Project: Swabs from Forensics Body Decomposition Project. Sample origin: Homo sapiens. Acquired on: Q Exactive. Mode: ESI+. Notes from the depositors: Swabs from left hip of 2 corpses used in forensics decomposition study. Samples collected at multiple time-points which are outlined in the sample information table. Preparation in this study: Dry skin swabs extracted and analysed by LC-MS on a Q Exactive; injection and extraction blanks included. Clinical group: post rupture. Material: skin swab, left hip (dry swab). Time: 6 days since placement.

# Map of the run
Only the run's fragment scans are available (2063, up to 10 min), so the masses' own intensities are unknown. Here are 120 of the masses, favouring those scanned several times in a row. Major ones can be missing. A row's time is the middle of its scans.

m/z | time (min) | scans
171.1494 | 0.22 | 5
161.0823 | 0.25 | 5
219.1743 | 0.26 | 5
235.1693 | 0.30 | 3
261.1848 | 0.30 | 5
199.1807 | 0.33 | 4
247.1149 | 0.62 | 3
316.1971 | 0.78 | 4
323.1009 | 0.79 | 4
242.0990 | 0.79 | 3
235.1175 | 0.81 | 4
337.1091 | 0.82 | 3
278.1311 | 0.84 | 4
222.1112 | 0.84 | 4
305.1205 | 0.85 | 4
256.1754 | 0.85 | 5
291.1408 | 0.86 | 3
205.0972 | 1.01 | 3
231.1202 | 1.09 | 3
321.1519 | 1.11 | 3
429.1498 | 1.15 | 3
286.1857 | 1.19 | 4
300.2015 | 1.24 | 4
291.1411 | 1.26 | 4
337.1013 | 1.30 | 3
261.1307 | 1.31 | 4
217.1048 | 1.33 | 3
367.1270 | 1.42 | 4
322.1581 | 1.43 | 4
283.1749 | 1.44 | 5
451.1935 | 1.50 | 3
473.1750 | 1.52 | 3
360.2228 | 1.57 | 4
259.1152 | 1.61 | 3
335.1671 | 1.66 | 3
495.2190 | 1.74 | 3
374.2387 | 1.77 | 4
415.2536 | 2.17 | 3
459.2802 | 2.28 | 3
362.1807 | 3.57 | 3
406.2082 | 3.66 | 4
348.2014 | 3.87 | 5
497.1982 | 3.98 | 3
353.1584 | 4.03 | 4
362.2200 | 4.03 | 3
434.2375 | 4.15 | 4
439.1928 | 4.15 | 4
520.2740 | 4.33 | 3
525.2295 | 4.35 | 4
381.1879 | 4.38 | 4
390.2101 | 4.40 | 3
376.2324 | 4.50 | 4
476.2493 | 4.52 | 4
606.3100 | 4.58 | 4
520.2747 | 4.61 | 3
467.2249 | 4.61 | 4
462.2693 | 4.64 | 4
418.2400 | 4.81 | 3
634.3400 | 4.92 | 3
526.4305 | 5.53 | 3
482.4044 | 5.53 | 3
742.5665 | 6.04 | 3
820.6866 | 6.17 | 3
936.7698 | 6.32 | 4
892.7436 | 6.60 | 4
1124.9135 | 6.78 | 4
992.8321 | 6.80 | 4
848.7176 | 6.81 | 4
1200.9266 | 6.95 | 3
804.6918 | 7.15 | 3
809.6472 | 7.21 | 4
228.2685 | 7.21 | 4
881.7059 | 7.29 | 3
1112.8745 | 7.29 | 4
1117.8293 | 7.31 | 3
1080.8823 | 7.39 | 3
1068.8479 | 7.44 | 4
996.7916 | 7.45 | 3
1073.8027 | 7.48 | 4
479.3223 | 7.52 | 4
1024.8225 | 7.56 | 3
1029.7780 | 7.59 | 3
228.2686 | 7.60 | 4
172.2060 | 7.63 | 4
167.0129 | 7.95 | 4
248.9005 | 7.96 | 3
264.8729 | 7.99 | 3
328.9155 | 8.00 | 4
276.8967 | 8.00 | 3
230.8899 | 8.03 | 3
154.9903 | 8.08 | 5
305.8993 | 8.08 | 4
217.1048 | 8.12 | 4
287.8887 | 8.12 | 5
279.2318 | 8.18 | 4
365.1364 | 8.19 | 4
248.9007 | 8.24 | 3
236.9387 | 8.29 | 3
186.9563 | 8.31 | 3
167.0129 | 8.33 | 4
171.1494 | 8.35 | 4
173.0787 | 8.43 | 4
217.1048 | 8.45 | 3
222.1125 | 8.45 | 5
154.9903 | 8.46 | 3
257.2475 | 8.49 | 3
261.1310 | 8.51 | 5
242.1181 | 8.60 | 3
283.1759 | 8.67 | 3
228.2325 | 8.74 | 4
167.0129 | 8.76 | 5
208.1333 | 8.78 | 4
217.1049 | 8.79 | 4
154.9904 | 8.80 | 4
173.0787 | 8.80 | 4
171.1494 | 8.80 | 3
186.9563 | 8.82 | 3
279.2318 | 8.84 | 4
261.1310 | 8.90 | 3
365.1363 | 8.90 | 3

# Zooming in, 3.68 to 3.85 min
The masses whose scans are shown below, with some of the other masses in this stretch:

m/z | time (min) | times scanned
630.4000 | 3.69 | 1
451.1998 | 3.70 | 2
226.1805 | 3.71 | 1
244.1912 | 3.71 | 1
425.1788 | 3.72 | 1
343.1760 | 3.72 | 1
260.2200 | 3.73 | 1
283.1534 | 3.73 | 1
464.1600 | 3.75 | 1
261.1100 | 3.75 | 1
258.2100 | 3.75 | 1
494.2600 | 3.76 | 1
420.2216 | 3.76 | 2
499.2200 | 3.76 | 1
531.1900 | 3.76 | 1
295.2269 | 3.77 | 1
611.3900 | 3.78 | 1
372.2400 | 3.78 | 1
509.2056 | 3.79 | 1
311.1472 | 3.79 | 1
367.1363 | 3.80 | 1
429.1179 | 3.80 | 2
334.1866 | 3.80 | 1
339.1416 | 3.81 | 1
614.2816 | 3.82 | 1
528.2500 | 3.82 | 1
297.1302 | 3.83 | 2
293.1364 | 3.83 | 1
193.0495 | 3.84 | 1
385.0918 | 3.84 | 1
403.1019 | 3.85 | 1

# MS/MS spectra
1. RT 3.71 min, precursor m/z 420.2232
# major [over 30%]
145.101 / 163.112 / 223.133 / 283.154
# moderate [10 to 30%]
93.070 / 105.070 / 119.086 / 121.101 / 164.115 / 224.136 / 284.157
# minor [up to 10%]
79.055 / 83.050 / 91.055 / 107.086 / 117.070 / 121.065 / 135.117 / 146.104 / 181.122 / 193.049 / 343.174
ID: Peaks explained: 283.154 C15H23O5+, 223.133 C13H19O3+, 163.112 C11H15O+. Likely formula C19H30O9 ([M+NH4]+, ion C19H34NO9+). Estimated probability 0.99.
Candidates for C19H30O9 [M+NH4]+, with the chance of each:
- CC(=O)OCC(OC(C)=O)C(OC(C)=O)C1OC(C)(C)CC(OC(C)=O)C1C: 7%
- CCC(OC(C)=O)C(C)C1OC(OC(C)=O)(C(=O)OC)CC(OC(C)=O)C1C: 3%
- other: 90%

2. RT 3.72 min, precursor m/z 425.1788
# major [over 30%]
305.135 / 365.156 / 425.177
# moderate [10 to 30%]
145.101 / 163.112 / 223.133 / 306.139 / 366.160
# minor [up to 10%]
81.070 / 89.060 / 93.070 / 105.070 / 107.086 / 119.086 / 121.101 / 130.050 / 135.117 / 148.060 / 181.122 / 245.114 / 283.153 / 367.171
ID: Appears at about the same time as scan 1, and the two masses fit one molecule, C19H30O9, as [M+NH4]+ there and [M+Na]+ here. The ion is then C19H30NaO9+.
Candidates for C19H30O9 [M+Na]+, with the chance of each:
- CCC(OC(C)=O)C(C)C1OC(OC(C)=O)(C(=O)OC)CC(OC(C)=O)C1C: 7%
- CC(=O)OCC(OC(C)=O)C(OC(C)=O)C1OC(C)(C)CC(OC(C)=O)C1C: 5%
- CCC(OC(C)=O)C(OC(C)=O)C1OC(C)(C(=O)OC)CC(OC(C)=O)C1C: 4%
- CCC(OC(C)=O)C(OC(C)=O)C1OC(OC(C)=O)(C(=O)OC)CC(C)C1C: 4%
- other: 80%

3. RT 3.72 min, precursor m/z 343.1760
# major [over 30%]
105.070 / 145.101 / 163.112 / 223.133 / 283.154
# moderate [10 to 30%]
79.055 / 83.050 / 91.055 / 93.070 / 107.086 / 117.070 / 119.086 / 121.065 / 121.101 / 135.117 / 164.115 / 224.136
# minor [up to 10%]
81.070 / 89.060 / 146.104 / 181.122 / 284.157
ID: Losses from the precursor: C2H4O2 to 283.154, C6H12O6 to 163.112. Likely formula C17H26O7 ([M+H]+, ion C17H27O7+). A better scan would help confirm this. Estimated probability 0.92.

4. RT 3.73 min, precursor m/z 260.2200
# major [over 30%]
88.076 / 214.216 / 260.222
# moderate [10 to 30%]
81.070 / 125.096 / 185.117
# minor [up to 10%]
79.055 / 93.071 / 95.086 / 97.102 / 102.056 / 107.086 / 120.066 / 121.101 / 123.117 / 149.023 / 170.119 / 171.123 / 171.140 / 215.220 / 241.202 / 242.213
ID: Losses from the precursor: CH2O2 to 214.216. Likely formula C14H29NO3 ([M+H]+, ion C14H30NO3+). Estimated probability 0.73.

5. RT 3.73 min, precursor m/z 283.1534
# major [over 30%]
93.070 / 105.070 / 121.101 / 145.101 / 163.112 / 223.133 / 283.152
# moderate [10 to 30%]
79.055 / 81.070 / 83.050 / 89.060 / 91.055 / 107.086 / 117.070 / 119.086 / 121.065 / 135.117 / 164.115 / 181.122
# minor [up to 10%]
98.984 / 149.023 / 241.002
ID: Likely formula C15H22O5 ([M+H]+, ion C15H23O5+). Estimated probability 0.99.

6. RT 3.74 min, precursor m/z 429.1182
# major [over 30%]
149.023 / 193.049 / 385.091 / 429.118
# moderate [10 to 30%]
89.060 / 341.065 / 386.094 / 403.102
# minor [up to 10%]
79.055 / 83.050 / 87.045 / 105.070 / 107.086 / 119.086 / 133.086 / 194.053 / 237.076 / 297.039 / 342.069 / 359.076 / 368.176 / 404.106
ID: Peaks explained: 385.091 C20H17O8+, 341.065 C18H13O7+, 193.049 C10H9O4+, 149.023 C8H5O3+. Ion formula probably C22H21O9+. Estimated probability 0.56.

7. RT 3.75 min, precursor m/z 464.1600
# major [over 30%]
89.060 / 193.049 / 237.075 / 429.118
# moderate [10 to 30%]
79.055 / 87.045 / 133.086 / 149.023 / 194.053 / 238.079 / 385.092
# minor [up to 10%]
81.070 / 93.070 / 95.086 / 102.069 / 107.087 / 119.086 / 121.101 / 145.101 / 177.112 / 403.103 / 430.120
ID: Fragments with one fitting formula: 107.087 C8H11+, 89.060 C4H9O2+, 87.045 C4H7O2+, 81.070 C6H9+, 79.055 C6H7+. Possible markers: 89.060 (polyethylene glycol unit).

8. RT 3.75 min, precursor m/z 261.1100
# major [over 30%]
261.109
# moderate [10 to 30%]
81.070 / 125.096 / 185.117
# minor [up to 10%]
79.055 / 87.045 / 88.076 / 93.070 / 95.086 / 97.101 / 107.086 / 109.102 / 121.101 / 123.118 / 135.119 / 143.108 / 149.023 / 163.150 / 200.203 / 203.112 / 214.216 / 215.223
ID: Ion formula probably C13H18NaO4+. Estimated probability 0.56.

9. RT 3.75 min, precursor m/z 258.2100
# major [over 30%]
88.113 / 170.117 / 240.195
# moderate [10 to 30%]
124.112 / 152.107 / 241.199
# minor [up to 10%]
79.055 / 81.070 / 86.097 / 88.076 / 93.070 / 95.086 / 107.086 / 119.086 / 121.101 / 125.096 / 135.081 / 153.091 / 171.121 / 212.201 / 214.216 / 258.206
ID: Likely formula C14H27NO3 ([M+H]+, ion C14H28NO3+). Estimated probability 0.70.

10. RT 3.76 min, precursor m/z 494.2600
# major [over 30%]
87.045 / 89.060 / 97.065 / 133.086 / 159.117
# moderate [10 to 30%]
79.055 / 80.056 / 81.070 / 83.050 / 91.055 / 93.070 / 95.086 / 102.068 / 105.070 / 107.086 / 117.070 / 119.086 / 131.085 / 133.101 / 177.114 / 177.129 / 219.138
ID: Fragments with one fitting formula: 89.060 C4H9O2+, 87.045 C4H7O2+, 81.070 C6H9+, 79.055 C6H7+. Possible markers: 89.060 (polyethylene glycol unit). Candidate ion formulas, none certain: C22H40NO11+ 0.25.

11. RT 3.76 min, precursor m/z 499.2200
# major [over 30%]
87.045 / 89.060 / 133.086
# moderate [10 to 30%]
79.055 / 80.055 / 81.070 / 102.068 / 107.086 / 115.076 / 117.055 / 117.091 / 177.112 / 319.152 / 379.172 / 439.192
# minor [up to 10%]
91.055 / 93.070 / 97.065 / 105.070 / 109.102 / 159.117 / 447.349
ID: Fragments with one fitting formula: 89.060 C4H9O2+, 87.045 C4H7O2+, 81.070 C6H9+, 79.055 C6H7+. Possible markers: 89.060 (polyethylene glycol unit). Candidate ion formulas, none certain: C24H35O11+ 0.11.

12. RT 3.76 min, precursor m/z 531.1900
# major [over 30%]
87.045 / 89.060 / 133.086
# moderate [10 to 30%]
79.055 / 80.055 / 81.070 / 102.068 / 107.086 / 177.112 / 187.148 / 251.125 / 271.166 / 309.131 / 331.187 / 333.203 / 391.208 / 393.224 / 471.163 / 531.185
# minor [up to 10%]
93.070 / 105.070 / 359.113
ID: Fragments with one fitting formula: 93.070 C7H9+, 89.060 C4H9O2+, 87.045 C4H7O2+, 81.070 C6H9+, 79.055 C6H7+. Possible markers: 89.060 (polyethylene glycol unit). Candidate ion formulas, none certain: C25H31N4O7S+ 0.09.

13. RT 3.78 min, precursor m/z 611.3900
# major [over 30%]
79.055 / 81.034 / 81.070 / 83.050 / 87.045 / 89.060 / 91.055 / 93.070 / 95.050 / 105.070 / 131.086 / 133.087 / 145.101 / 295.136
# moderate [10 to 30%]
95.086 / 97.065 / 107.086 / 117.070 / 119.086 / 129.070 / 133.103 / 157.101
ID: Fragments with one fitting formula: 89.060 C4H9O2+, 87.045 C4H7O2+, 81.070 C6H9+, 79.055 C6H7+. Possible markers: 89.060 (polyethylene glycol unit).

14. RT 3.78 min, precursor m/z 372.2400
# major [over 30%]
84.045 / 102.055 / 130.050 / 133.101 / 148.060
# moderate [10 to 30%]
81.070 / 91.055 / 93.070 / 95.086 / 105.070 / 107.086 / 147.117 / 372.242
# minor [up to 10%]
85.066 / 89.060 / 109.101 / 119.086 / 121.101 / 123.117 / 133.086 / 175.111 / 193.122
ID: Likely formula C19H33NO6 ([M+H]+, ion C19H34NO6+). Estimated probability 0.84. Likely class: Carboxylic acids and derivatives.

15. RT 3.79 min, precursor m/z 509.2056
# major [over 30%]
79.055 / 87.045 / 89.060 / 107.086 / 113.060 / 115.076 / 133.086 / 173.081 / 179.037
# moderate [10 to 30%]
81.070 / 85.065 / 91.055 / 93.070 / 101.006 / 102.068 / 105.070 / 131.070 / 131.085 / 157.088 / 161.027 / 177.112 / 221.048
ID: Fragments with one fitting formula: 89.060 C4H9O2+, 87.045 C4H7O2+, 81.070 C6H9+, 79.055 C6H7+. Possible markers: 89.060 (polyethylene glycol unit).

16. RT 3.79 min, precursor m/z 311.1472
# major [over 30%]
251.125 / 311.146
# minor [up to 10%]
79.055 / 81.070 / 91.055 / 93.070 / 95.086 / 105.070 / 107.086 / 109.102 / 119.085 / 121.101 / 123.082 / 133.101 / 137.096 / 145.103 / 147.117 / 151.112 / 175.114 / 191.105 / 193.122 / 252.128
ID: Losses from the precursor: C2H4O2 to 251.125. Ion formula probably C14H24NaO6+. Estimated probability 0.63.

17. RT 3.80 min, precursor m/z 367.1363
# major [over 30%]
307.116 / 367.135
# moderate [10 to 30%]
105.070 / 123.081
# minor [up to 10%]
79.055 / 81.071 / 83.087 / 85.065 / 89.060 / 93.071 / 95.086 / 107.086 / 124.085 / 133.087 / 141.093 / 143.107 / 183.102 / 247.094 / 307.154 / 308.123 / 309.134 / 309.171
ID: Assigned product ions: 123.081 C8H11O+, 105.070 C8H9+, 95.086 C7H11+, 89.060 C4H9O2+. Likely formula C16H24O8 ([M+Na]+, ion C16H24NaO8+). Estimated probability 0.98.

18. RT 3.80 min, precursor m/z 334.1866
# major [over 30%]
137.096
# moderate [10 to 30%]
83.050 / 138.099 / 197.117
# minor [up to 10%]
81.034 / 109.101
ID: Fragments: 197.117 C11H17O3+, 137.096 C9H13O+, 83.050 C5H7O+. Likely formula C15H24O7 ([M+NH4]+, ion C15H28NO7+). Estimated probability 0.99.
Candidates for C15H24O7 [M+NH4]+, with the chance of each:
- (3,4-diacetyloxy-6-propan-2-yloxan-2-yl)methyl acetate, CC(=O)OCC1OC(C(C)C)CC(OC(C)=O)C1OC(C)=O: 12%
- CC(=O)OC1OC(C(C)C)C(C)C(OC(C)=O)C1OC(C)=O: 10%
- CC(=O)OC1C(C)OC(C(C)C)C(OC(C)=O)C1OC(C)=O: 7%
- [(3R,4S,5S,6S)-4,5-diacetyloxy-6-butyloxan-3-yl] acetate, CCCCC1OCC(OC(C)=O)C(OC(C)=O)C1OC(C)=O: 5%
- other: 66%

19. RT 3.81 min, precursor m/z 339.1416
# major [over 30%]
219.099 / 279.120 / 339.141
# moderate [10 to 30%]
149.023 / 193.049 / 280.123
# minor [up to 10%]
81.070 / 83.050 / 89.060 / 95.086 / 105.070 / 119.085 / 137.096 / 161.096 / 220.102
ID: Comes out with scan 18, and together they fit one molecule, C15H24O7, as [M+NH4]+ there and [M+Na]+ here. That would make the ion C15H24NaO7+.

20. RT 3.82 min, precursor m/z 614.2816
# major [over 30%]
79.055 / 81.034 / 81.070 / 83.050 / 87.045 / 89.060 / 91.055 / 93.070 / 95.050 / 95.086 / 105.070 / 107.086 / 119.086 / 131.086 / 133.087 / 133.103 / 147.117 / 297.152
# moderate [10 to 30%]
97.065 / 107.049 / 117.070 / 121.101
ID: Ion formula probably C29H44NO13+. Estimated probability 0.53.

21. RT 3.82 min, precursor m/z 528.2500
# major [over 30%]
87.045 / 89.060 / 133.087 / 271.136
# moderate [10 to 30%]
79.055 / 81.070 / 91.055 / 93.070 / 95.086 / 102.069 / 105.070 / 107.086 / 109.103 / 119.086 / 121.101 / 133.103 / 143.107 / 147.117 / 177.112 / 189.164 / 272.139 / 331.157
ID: Fragments with one fitting formula: 109.103 C8H13+, 89.060 C4H9O2+, 87.045 C4H7O2+, 81.070 C6H9+, 79.055 C6H7+. Possible markers: 89.060 (polyethylene glycol unit).

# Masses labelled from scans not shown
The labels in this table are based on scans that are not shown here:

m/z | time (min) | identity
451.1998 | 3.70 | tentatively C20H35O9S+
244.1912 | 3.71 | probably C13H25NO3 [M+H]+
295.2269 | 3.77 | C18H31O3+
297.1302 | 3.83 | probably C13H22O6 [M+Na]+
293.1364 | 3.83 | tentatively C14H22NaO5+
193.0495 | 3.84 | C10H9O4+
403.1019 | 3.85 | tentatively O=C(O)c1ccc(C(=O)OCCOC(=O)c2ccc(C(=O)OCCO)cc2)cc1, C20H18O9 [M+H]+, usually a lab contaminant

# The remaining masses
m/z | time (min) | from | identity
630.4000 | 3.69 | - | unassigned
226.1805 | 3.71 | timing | probably [M+H-H2O]+ of the molecule that gives 244.1912 (C13H25NO3)
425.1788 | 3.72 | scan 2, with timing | probably [M+Na]+ of the molecule that gives 420.2216 (C19H30O9)
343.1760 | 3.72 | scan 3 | probably C17H26O7 [M+H]+
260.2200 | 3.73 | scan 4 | probably C14H29NO3 [M+H]+
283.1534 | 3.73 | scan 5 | probably C15H22O5 [M+H]+
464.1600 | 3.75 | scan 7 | unassigned
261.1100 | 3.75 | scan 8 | tentatively C13H18NaO4+
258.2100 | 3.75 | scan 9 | probably C14H27NO3 [M+H]+
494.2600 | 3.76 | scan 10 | unassigned
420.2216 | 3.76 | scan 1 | probably C19H30O9 [M+NH4]+
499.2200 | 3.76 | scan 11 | unassigned
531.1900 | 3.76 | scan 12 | unassigned
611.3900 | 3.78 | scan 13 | unassigned
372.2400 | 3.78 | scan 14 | probably C19H33NO6 [M+H]+
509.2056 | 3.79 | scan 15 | unassigned
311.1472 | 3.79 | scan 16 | tentatively C14H24NaO6+
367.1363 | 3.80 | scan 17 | probably C16H24O8 [M+Na]+
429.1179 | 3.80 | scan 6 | tentatively C22H21O9+
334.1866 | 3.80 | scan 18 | probably C15H24O7 [M+NH4]+
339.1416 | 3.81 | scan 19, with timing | probably [M+Na]+ of the molecule that gives 334.1866 (C15H24O7)
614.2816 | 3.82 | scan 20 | tentatively C29H44NO13+
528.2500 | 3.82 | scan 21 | unassigned
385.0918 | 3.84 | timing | probably [M+H-H2O]+ of the molecule that gives 403.1019 (C20H18O9), usually a lab contaminant

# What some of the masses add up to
- At 3.71 min, 2 masses probably come from one molecule, C13H25NO3: 244.1912 [M+H]+ and 226.1805 [M+H-H2O]+.
- At 3.76 min, 2 masses probably come from one molecule, C19H30O9: 420.2216 [M+NH4]+ and 425.1788 [M+Na]+.
- At 3.80 min, 2 masses probably come from one molecule, C15H24O7: 334.1866 [M+NH4]+ and 339.1416 [M+Na]+.
- At 3.85 min, 2 masses probably come from one molecule, tentatively O=C(O)c1ccc(C(=O)OCCOC(=O)c2ccc(C(=O)OCCO)cc2)cc1 (C20H18O9), usually a lab contaminant: 403.1019 [M+H]+ and 385.0918 [M+H-H2O]+.